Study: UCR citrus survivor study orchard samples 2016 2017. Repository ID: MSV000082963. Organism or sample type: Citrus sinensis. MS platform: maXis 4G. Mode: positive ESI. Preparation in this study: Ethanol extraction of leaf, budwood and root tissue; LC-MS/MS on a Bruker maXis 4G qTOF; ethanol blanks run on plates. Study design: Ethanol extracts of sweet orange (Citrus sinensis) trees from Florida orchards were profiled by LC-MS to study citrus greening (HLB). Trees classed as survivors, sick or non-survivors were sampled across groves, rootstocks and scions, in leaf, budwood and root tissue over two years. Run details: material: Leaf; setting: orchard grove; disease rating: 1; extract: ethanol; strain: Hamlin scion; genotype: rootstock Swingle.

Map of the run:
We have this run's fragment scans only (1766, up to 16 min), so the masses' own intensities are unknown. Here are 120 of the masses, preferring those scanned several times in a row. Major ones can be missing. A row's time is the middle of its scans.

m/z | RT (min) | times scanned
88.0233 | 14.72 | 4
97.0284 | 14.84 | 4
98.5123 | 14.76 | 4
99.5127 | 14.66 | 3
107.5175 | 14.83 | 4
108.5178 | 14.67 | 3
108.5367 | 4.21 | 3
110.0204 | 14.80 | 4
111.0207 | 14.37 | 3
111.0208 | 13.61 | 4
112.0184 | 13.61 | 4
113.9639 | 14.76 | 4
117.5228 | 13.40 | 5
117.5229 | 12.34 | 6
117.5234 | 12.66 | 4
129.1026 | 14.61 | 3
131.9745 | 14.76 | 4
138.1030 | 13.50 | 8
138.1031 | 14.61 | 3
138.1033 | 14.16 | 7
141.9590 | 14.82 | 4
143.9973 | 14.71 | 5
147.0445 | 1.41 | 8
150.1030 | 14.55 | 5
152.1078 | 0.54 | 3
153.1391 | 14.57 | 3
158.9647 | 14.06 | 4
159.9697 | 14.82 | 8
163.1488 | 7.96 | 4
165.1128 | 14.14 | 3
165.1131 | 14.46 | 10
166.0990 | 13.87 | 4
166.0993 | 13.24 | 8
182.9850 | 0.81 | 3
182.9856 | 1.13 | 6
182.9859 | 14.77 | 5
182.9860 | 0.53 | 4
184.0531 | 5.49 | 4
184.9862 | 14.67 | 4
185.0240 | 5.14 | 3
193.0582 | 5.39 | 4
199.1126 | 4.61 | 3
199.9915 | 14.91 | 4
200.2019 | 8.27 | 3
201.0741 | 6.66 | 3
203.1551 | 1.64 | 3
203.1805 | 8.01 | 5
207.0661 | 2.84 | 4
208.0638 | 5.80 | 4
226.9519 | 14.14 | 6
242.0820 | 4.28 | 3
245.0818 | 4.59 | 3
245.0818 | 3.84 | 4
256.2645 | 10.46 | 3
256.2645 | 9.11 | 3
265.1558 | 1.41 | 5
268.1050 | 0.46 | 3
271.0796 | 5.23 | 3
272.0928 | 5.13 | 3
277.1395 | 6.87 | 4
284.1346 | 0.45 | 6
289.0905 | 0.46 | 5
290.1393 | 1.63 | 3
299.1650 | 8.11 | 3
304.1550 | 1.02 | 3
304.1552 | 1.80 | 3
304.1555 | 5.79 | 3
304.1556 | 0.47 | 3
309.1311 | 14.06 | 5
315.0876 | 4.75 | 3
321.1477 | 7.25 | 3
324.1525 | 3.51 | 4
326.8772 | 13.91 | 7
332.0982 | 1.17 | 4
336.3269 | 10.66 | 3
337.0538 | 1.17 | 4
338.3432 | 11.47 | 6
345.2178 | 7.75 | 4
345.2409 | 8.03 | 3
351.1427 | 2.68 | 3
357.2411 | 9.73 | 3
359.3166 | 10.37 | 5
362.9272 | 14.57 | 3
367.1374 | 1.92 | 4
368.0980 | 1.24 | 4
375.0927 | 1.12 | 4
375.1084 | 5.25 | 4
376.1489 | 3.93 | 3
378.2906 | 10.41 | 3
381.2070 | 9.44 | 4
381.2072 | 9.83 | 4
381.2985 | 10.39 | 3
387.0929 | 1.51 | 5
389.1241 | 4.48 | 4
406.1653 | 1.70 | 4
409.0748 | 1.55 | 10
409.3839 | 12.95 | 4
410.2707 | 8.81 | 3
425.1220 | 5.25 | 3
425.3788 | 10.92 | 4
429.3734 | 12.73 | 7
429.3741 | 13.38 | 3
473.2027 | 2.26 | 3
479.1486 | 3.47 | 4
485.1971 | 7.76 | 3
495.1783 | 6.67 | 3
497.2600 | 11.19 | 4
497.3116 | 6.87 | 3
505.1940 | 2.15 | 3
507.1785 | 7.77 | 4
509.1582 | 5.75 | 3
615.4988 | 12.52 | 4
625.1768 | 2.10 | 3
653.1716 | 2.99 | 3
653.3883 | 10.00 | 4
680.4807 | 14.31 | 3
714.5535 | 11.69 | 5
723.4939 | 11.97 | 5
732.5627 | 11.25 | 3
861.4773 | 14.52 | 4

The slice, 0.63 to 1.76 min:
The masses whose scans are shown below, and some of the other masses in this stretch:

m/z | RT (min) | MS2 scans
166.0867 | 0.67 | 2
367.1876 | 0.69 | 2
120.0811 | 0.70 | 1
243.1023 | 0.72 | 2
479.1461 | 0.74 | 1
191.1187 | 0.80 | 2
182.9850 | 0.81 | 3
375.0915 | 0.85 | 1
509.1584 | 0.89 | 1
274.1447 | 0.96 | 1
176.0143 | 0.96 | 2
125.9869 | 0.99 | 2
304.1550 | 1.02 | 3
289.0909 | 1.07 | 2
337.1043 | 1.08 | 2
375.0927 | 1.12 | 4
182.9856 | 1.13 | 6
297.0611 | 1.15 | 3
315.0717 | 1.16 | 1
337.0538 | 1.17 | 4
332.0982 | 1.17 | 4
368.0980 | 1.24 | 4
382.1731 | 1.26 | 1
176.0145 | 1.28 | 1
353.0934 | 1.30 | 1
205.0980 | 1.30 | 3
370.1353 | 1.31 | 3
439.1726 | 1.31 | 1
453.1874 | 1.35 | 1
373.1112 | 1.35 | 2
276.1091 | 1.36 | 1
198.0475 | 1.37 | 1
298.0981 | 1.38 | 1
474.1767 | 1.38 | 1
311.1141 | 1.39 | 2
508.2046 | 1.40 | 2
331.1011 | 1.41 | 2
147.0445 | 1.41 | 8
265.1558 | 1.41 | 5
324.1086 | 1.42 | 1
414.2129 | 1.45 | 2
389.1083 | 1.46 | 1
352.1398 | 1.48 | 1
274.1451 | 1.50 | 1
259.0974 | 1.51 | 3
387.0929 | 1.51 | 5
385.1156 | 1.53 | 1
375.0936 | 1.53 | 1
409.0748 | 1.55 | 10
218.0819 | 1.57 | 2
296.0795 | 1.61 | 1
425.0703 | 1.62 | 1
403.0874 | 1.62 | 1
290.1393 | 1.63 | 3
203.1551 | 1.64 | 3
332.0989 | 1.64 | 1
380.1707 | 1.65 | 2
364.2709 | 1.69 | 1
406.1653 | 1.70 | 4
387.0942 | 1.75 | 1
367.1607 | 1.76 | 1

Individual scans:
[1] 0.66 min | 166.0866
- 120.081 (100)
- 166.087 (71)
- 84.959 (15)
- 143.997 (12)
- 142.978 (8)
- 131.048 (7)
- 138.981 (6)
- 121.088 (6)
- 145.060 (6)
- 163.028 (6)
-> Ion C9H12NO2+, likely [M+H]+ of C9H11NO2; structure open.
Structure candidates, most likely first:
  Phenylalanine, NC(Cc1ccccc1)C(=O)O as [M+H]+, p=21%
  Cinnamic acid, O=C(O)C=Cc1ccccc1 as [M+NH4]+, p=7%
  other, p=72%
Annotated peaks:
  120.081 = C8H10N+
  131.048 = C9H7O+
  166.087 = C9H12NO2+ precursor

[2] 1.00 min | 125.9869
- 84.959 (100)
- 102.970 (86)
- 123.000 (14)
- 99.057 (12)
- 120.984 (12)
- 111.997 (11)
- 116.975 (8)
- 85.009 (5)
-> Reads as calcium adduct ion (CaC3H4NO2+).

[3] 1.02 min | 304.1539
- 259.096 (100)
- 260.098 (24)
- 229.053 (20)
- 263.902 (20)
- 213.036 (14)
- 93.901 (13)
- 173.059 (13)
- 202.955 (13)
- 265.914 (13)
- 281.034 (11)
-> Tentative composition C17H22NO4+. This scan alone may not settle the call. Much of the strong signal is not assigned to this ion.

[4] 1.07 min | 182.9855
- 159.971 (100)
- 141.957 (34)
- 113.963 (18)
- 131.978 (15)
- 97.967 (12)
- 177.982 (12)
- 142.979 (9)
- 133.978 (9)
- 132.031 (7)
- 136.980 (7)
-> Reads as inorganic or metal-containing ion.

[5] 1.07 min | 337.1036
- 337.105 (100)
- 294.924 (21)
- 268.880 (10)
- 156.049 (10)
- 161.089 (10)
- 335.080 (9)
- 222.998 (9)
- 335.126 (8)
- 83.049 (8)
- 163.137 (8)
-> Tentative composition C18H18NaO5+. This scan alone may not settle the call.

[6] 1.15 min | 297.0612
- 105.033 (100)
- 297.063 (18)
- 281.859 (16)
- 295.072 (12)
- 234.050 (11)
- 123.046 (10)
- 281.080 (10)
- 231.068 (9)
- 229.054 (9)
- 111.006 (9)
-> Tentative composition C13H13O8+.
Structure candidates for C13H12O8 [M+H]+, most likely first:
  2-benzoyloxypropane-1,2,3-tricarboxylic acid, O=C(O)CC(CC(=O)O)(OC(=O)c1ccccc1)C(=O)O, p=4%
  1-benzoyloxypropane-1,2,3-tricarboxylic acid, O=C(O)CC(C(=O)O)C(OC(=O)c1ccccc1)C(=O)O, p=4%
  O=C1OC(C(O)(CO)OC(=O)c2ccccc2)C(O)=C1O, p=3%
  other, p=89%
Annotated peaks:
  105.033 = C7H5O+
  297.063 = C13H13O8+ precursor

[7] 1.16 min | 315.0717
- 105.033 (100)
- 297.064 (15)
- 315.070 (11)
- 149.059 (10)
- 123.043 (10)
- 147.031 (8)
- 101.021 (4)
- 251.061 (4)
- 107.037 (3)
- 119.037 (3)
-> Tentative composition C14H11N4O5+. This scan alone may not settle the call.
Annotated peaks:
  105.033 = C7H5O+
  123.043 = C7H7O2+
  315.070 = C14H11N4O5+ precursor

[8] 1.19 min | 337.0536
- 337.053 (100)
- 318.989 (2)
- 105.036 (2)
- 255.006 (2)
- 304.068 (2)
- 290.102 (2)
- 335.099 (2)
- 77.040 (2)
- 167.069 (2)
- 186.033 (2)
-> Tentative composition C13H14NaO9+. This ion alone may not settle the call.

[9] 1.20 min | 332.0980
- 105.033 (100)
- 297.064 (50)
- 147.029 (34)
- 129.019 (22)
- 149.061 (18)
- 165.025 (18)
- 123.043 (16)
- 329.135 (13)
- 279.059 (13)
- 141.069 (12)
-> Ion C13H18NO9+, likely [M+NH4]+ of C13H14O9; structure open. This scan alone may not settle the call.
Structure candidates for C13H14O9 [M+NH4]+, most likely first:
  2-benzoyloxy-3,4,5-trihydroxyhexanedioic acid, O=C(OC(C(=O)O)C(O)C(O)C(O)C(=O)O)c1ccccc1, p=45%
  O=C(OC(C(O)C(=O)O)C(O)C(O)C(=O)O)c1ccccc1 (in silico), p=4%
  other, p=51%
Annotated peaks:
  105.033 = C7H5O+
  123.043 = C7H7O2+
  141.069 = C11H9+
  147.029 = C5H7O5+
  279.059 = C9H13NO9+•

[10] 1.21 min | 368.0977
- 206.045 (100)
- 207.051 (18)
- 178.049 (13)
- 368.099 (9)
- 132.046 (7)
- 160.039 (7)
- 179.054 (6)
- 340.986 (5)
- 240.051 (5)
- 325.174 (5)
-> Ion C16H18NO9+, likely [M+H]+ of C16H17NO9; structure open. This scan alone may not settle the call.
Structure candidates for C16H17NO9 [M+H]+, most likely first:
  Xanthurenate-8-O-glucoside, O=C(O)c1cc(O)c2cccc(OC3OC(CO)C(O)C(O)C3O)c2n1, p=16%
  O=C(O)c1cc(OC2OC(CO)C(O)C(O)C2O)c2cccc(O)c2n1, p=3%
  other, p=81%
Annotated peaks:
  160.039 = C9H6NO2+
  178.049 = C9H8NO3+
  206.045 = C10H8NO4+
  240.051 = C10H10NO6+
  368.099 = C16H18NO9+ precursor

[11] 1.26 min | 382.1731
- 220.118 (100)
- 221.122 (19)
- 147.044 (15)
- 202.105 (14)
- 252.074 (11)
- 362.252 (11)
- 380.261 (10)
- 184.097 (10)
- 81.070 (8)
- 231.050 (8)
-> Tentative composition C16H24N5O6+.
Structure candidates for C16H23N5O6 [M+H]+, most likely first:
  Zeatin-o-glucoside, CC(=CCNc1ncnc2nc[nH]c12)COC1OC(CO)C(O)C(O)C1O, p=34%
  other, p=66%
Annotated peaks:
  81.070 = C6H9+
  147.044 = C9H7O2+
  184.097 = C9H14NO3+
  252.074 = C11H12N2O5+•

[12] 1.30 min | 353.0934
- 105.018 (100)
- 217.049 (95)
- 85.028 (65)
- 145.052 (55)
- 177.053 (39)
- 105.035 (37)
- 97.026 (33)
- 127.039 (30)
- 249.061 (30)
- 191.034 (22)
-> Tentative composition C14H17N4O5S+.
Structure candidates for C14H16N4O5S [M+H]+, most likely first:
  Cc1c(C#N)c(N)n(C2OC(CO)C(O)C(O)C2O)c(=S)c1C#N, p=20%
  other, p=80%
Annotated peaks:
  85.028 = C4H5O2+
  97.026 = C3H3N3O+•
  105.018 = C3H5O4+
  127.039 = C6H7O3+
  145.052 = C9H7NO+•
  177.053 = C8H7N3O2+•
  217.049 = C12H9O4+
  249.061 = C10H9N4O4+

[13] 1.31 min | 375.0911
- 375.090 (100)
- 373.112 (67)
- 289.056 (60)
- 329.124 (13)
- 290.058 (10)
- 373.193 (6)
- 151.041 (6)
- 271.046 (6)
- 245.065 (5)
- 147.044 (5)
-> Tentative composition C13H20NaO11+. This scan alone may not settle the call.

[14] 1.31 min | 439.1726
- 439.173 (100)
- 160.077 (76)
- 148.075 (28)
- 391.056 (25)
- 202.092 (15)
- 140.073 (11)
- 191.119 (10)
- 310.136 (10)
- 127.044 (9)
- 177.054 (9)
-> Ion formula C20H27N2O9+; adduct and structure open. This scan alone may not settle the call.

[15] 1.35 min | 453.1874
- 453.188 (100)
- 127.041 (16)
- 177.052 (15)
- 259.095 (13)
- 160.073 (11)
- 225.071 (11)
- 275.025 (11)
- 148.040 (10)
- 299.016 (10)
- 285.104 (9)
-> Ion C21H29N2O9+, likely [M+H]+ of C21H28N2O9; structure open. This scan alone may not settle the call.
Structure candidates for C21H28N2O9 [M+H]+, most likely first:
  CN(C)CCc1c[nH]c2ccc(OC3OC(COC(=O)CC(=O)O)C(O)C(O)C3O)cc12 (in silico), p=10%
  CN(C)CCc1c[nH]c2cccc(OC3OC(COC(=O)CC(=O)O)C(O)C(O)C3O)c12 (in silico), p=5%
  other, p=85%
Annotated peaks:
  127.041 = C9H5N+•
  148.040 = C8H6NO2+
  259.095 = C15H15O4+
  275.025 = C9H9NO9+•
  299.016 = C10H7N2O9+
  453.188 = C21H29N2O9+ precursor

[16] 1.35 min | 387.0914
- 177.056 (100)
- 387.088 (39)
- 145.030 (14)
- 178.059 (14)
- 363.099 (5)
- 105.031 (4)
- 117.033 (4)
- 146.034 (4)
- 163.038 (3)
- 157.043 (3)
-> Ion C16H19O11+, likely [M+H]+ of C16H18O11; structure open. This scan alone may not settle the call.
Structure candidates for C16H18O11 [M+H]+, most likely first:
  O-Feruloylgalactaric acid, COc1cc(C=CC(=O)OC(C(=O)O)C(O)C(O)C(O)C(=O)O)ccc1O, p=23%
  other, p=77%
Annotated peaks:
  177.056 = C10H9O3+
  387.088 = C16H19O11+ precursor

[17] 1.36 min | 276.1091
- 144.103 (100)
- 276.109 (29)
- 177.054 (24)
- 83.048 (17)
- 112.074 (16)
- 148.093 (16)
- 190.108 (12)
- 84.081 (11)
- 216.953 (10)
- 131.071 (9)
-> Ion formula C11H18NO7+; adduct and structure open. This scan alone may not settle the call.
Annotated peaks:
  84.081 = C5H10N+
  144.103 = C7H14NO2+
  177.054 = C10H9O3+
  190.108 = C8H16NO4+
  276.109 = C11H18NO7+ precursor

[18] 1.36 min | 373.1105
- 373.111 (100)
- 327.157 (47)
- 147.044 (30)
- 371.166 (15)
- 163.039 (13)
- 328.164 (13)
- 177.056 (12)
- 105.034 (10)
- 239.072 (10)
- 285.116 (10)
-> Tentative composition C14H22NaO10+. This scan alone may not settle the call.

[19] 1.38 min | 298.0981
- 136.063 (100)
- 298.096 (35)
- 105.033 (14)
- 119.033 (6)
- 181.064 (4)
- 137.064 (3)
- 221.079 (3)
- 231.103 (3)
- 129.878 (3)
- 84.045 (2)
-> Likely 5'-methylthioadenosine, CSCC1OC(n2cnc3c(N)ncnc32)C(O)C1O (C11H15N5O3S, [M+H]+).
Structure candidates for C11H15N5O3S [M+H]+, most likely first:
  5'-methylthioadenosine, CSCC1OC(n2cnc3c(N)ncnc32)C(O)C1O, p=75%
  other, p=25%
Annotated peaks:
  105.033 = C7H5O+
  136.063 = C7H8N2O+•
  298.096 = C11H16N5O3S+ precursor

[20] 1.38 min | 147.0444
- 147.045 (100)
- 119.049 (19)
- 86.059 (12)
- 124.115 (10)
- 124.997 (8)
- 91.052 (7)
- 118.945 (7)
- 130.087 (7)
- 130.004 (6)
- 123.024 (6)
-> Ion formula C9H7O2+; adduct and structure open.

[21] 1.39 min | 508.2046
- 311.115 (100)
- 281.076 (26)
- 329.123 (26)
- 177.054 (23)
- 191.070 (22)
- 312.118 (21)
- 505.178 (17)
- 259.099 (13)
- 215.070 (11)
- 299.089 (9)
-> Tentative composition C21H34NO13+. This scan alone may not settle the call.
Annotated peaks:
  177.054 = C10H9O3+
  191.070 = C11H11O3+
  215.070 = C13H11O3+
  259.099 = C18H13NO+•
  311.115 = C18H17NO4+•
  329.123 = C15H21O8+

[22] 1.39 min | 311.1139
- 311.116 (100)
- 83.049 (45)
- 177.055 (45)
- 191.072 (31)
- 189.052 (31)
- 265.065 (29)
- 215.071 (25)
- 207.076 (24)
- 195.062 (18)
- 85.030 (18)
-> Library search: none. No formula scored well.

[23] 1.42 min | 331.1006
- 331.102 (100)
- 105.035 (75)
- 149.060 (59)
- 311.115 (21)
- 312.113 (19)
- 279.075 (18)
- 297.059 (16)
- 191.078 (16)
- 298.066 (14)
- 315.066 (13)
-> Tentative composition C12H20NaO9+. This ion alone may not settle the call.

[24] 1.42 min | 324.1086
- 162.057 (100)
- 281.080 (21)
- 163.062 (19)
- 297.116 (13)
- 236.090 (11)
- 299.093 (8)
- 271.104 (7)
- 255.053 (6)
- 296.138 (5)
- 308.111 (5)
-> Ion formula C15H18NO7+; adduct and structure open. This scan alone may not settle the call. Much of the strong signal is not assigned to this ion.

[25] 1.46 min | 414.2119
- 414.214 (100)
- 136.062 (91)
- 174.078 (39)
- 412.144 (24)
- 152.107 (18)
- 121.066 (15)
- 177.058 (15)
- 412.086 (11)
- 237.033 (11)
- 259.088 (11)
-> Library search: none. No formula scored well. Fragments with one fitting formula: 152.107 C9H14NO+.

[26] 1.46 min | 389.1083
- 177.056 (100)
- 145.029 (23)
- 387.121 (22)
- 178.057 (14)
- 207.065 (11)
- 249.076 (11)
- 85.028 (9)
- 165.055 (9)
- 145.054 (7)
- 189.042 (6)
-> Tentative composition C16H21O11+. This ion alone may not settle the call.

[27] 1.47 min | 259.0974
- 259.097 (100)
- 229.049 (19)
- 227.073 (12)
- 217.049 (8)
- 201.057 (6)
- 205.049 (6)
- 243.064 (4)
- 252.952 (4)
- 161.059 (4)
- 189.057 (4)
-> Ion C15H15O4+, likely [M+H]+ of C15H14O4; structure open. This scan alone may not settle the call.
Structure candidates for C15H14O4 [M+H]+, most likely first:
  5-Methoxyseselin, COc1cc2c(c3oc(=O)ccc13)C=CC(C)(C)O2, p=8%
  Alloxanthoxyletin, COc1cc2oc(=O)ccc2c2c1C=CC(C)(C)O2, p=5%
  other, p=87%
Annotated peaks:
  161.059 = C10H9O2+
  205.049 = C11H9O4+
  217.049 = C12H9O4+
  229.049 = C13H9O4+
  243.064 = C14H11O4+
  259.097 = C15H15O4+ precursor

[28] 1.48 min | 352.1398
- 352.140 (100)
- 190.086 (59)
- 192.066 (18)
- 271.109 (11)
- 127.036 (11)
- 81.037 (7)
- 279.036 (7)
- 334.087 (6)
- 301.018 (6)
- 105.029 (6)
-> Ion C17H22NO7+, likely [M+H]+ of C17H21NO7; structure open. This scan alone may not settle the call.
Structure candidates for C17H21NO7 [M+H]+, most likely first:
  Cn1c(=O)cc(COC2OC(CO)C(O)C(O)C2O)c2ccccc21 (in silico), p=7%
  Cn1c(COC2OC(CO)C(O)C(O)C2O)cc(=O)c2ccccc21 (in silico), p=6%
  other, p=87%
Annotated peaks:
  190.086 = C11H12NO2+
  192.066 = C10H10NO3+
  352.140 = C17H22NO7+ precursor

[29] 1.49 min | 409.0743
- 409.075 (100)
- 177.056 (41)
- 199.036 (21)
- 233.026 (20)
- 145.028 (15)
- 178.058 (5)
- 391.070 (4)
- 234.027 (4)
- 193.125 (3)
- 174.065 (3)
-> Elutes with scan 16, and together they fit one molecule, C16H18O11, as [M+H]+ there and [M+Na]+ here. The ion is then C16H18NaO11+.
Structure candidates for C16H18O11 [M+Na]+, most likely first:
  O-Feruloylgalactaric acid, COc1cc(C=CC(=O)OC(C(=O)O)C(O)C(O)C(O)C(=O)O)ccc1O, p=11%
  other, p=89%
Annotated peaks:
  145.028 = C9H5O2+
  199.036 = C10H8NaO3+
  233.026 = C6H10NaO8+
  409.075 = C16H18NaO11+ precursor

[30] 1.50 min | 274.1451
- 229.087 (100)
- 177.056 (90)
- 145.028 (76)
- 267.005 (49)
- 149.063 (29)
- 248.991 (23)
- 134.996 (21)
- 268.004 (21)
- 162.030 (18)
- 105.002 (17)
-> Ion C16H20NO3+, likely [M+H]+ of C16H19NO3; structure open.

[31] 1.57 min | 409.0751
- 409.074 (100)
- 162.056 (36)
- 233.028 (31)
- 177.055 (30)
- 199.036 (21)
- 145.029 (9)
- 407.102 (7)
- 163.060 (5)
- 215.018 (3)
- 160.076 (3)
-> This mass peaks at the same time as that of scan 16, and together they fit one molecule, C16H18O11, as [M+H]+ there and [M+Na]+ here. That would make the ion C16H18NaO11+.
Annotated peaks:
  145.029 = C9H5O2+
  177.055 = C10H9O3+
  199.036 = C10H8NaO3+
  215.018 = C8H7O7+
  409.074 = C16H18NaO11+ precursor

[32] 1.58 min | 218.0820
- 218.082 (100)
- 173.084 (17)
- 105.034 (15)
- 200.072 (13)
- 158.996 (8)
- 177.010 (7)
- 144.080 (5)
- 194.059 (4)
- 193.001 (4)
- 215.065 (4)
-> Ion C12H12NO3+, likely [M+H]+ of C12H11NO3; structure open.

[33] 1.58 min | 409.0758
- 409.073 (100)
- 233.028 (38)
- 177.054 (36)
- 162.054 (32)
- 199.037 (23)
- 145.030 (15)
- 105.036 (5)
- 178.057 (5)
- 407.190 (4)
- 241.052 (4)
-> This mass peaks at the same time as that of scan 16, and the two masses fit one molecule, C16H18O11, as [M+H]+ there and [M+Na]+ here. That would make the ion C16H18NaO11+.
Structure candidates for C16H18O11 [M+Na]+, most likely first:
  O-Feruloylgalactaric acid, COc1cc(C=CC(=O)OC(C(=O)O)C(O)C(O)C(O)C(=O)O)ccc1O, p=19%
  other, p=81%
Annotated peaks:
  177.054 = C10H9O3+
  409.073 = C16H18NaO11+ precursor

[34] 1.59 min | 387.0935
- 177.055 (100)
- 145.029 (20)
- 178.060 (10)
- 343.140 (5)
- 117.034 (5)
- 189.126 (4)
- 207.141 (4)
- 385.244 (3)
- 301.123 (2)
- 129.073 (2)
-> Ion C16H19O11+, likely [M+H]+ of C16H18O11; structure open. This scan alone may not settle the call.
Structure candidates for C16H18O11 [M+H]+, most likely first:
  O-Feruloylgalactaric acid, COc1cc(C=CC(=O)OC(C(=O)O)C(O)C(O)C(O)C(=O)O)ccc1O, p=23%
  other, p=77%
Annotated peaks:
  117.034 = C8H5O+
  145.029 = C9H5O2+
  177.055 = C10H9O3+

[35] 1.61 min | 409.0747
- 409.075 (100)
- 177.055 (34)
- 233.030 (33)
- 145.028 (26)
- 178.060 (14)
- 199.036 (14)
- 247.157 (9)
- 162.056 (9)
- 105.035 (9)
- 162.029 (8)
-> This mass peaks at the same time as that of scan 16, and the two masses fit one molecule, C16H18O11, as [M+H]+ there and [M+Na]+ here. The ion is then C16H18NaO11+.
Structure candidates for C16H18O11 [M+Na]+, most likely first:
  O-Feruloylgalactaric acid, COc1cc(C=CC(=O)OC(C(=O)O)C(O)C(O)C(O)C(=O)O)ccc1O, p=20%
  COc1cc(C=CC(=O)OC(C(O)C(=O)O)C(O)C(O)C(=O)O)ccc1O (in silico), p=3%
  other, p=77%
Annotated peaks:
  145.028 = C9H5O2+
  162.029 = C7H7NaO3+•
  177.055 = C10H9O3+
  199.036 = C10H8NaO3+
  233.030 = C8H9O8+
  409.075 = C16H18NaO11+ precursor

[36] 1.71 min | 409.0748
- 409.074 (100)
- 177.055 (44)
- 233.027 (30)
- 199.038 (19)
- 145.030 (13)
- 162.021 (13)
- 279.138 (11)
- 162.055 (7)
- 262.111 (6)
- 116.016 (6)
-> This mass peaks at the same time as that of scan 16, and together they fit one molecule, C16H18O11, as [M+H]+ there and [M+Na]+ here. [M+Na]+ of C16H18O11; best candidate, uncertain: O-Feruloylgalactaric acid, COc1cc(C=CC(=O)OC(C(=O)O)C(O)C(O)C(O)C(=O)O)ccc1O.
Structure candidates for C16H18O11 [M+Na]+, most likely first:
  O-Feruloylgalactaric acid, COc1cc(C=CC(=O)OC(C(=O)O)C(O)C(O)C(O)C(=O)O)ccc1O, p=51%
  other, p=49%
Annotated peaks:
  177.055 = C10H9O3+
  199.038 = C12H7O3+
  409.074 = C16H18NaO11+ precursor

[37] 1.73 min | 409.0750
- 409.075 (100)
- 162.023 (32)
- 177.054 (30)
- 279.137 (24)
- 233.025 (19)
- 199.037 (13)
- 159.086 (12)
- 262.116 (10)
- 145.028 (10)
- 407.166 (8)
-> This mass peaks at the same time as that of scan 16, and together they fit one molecule, C16H18O11, as [M+H]+ there and [M+Na]+ here. That would make the ion C16H18NaO11+.

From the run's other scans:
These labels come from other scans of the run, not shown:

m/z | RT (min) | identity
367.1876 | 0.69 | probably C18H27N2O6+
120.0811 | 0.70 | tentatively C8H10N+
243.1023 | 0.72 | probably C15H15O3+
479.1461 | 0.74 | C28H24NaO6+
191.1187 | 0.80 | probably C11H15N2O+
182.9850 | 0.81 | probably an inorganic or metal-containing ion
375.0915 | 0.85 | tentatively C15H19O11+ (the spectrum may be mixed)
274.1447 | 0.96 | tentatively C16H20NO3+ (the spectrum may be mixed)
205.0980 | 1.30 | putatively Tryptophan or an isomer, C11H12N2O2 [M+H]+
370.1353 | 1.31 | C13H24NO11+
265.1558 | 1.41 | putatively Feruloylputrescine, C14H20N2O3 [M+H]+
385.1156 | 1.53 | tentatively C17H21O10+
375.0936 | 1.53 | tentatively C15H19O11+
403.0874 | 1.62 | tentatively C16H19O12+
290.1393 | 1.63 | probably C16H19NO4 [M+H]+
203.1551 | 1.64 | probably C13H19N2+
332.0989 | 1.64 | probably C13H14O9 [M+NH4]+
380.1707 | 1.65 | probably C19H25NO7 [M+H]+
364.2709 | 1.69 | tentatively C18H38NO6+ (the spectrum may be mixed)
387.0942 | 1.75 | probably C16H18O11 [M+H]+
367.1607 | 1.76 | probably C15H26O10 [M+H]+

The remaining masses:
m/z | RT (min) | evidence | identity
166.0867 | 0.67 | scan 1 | probably C9H11NO2 [M+H]+
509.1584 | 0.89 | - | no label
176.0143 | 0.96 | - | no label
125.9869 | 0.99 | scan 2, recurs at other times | probably a calcium adduct ion (perhaps background, or a peak's tail)
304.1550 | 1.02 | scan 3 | tentatively C17H22NO4+ (the spectrum may be mixed)
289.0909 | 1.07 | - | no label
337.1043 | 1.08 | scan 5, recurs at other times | tentatively C18H18NaO5+ (perhaps background, or a peak's tail)
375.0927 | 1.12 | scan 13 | tentatively C13H20NaO11+
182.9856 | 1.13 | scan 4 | probably an inorganic or metal-containing ion
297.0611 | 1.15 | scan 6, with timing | probably [M+H-H2O]+ of the molecule that gives 332.0982 (C13H14O9)
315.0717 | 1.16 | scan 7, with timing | tentatively C14H11N4O5+, though it may just be [M+H]+ of the molecule that gives 332.0982 (C13H14O9)
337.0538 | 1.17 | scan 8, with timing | probably [M+Na]+ of the molecule that gives 332.0982 (C13H14O9)
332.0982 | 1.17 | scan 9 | probably C13H14O9 [M+NH4]+
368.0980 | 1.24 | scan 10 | probably C16H17NO9 [M+H]+
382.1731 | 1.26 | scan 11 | tentatively C16H24N5O6+
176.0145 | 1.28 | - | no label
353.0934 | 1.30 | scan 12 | tentatively C14H17N4O5S+
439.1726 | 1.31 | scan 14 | probably C20H27N2O9+
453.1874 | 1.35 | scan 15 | probably C21H28N2O9 [M+H]+
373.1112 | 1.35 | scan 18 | tentatively C14H22NaO10+
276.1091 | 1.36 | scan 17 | probably C11H18NO7+
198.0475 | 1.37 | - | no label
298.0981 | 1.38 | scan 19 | likely 5'-methylthioadenosine, C11H15N5O3S [M+H]+
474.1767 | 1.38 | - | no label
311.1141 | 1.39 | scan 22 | no label
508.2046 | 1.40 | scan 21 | tentatively C21H34NO13+
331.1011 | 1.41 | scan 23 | tentatively C12H20NaO9+
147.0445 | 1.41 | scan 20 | probably C9H7O2+
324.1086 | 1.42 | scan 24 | probably C15H18NO7+ (the spectrum may be mixed)
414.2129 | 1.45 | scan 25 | no label
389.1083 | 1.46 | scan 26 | tentatively C16H21O11+
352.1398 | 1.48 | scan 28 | probably C17H21NO7 [M+H]+
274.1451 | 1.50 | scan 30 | probably C16H19NO3 [M+H]+
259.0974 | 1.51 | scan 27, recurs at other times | probably C15H14O4 [M+H]+ (perhaps background, or a peak's tail)
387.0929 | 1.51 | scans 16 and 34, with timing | probably [M+H]+ of the molecule that gives 409.0748 (tentatively O-Feruloylgalactaric acid)
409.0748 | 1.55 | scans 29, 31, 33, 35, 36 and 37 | tentatively O-Feruloylgalactaric acid, C16H18O11 [M+Na]+
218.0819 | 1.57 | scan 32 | probably C12H11NO3 [M+H]+
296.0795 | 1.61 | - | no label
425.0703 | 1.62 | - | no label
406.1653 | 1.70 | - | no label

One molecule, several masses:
- At 1.17 min, 3 masses probably come from one molecule, C13H14O9: 332.0982 [M+NH4]+, 337.0538 [M+Na]+ and 297.0611 [M+H-H2O]+.
- At 1.55 min, 2 masses probably come from one molecule, tentatively O-Feruloylgalactaric acid (C16H18O11): 409.0748 [M+Na]+ and 387.0929 [M+H]+.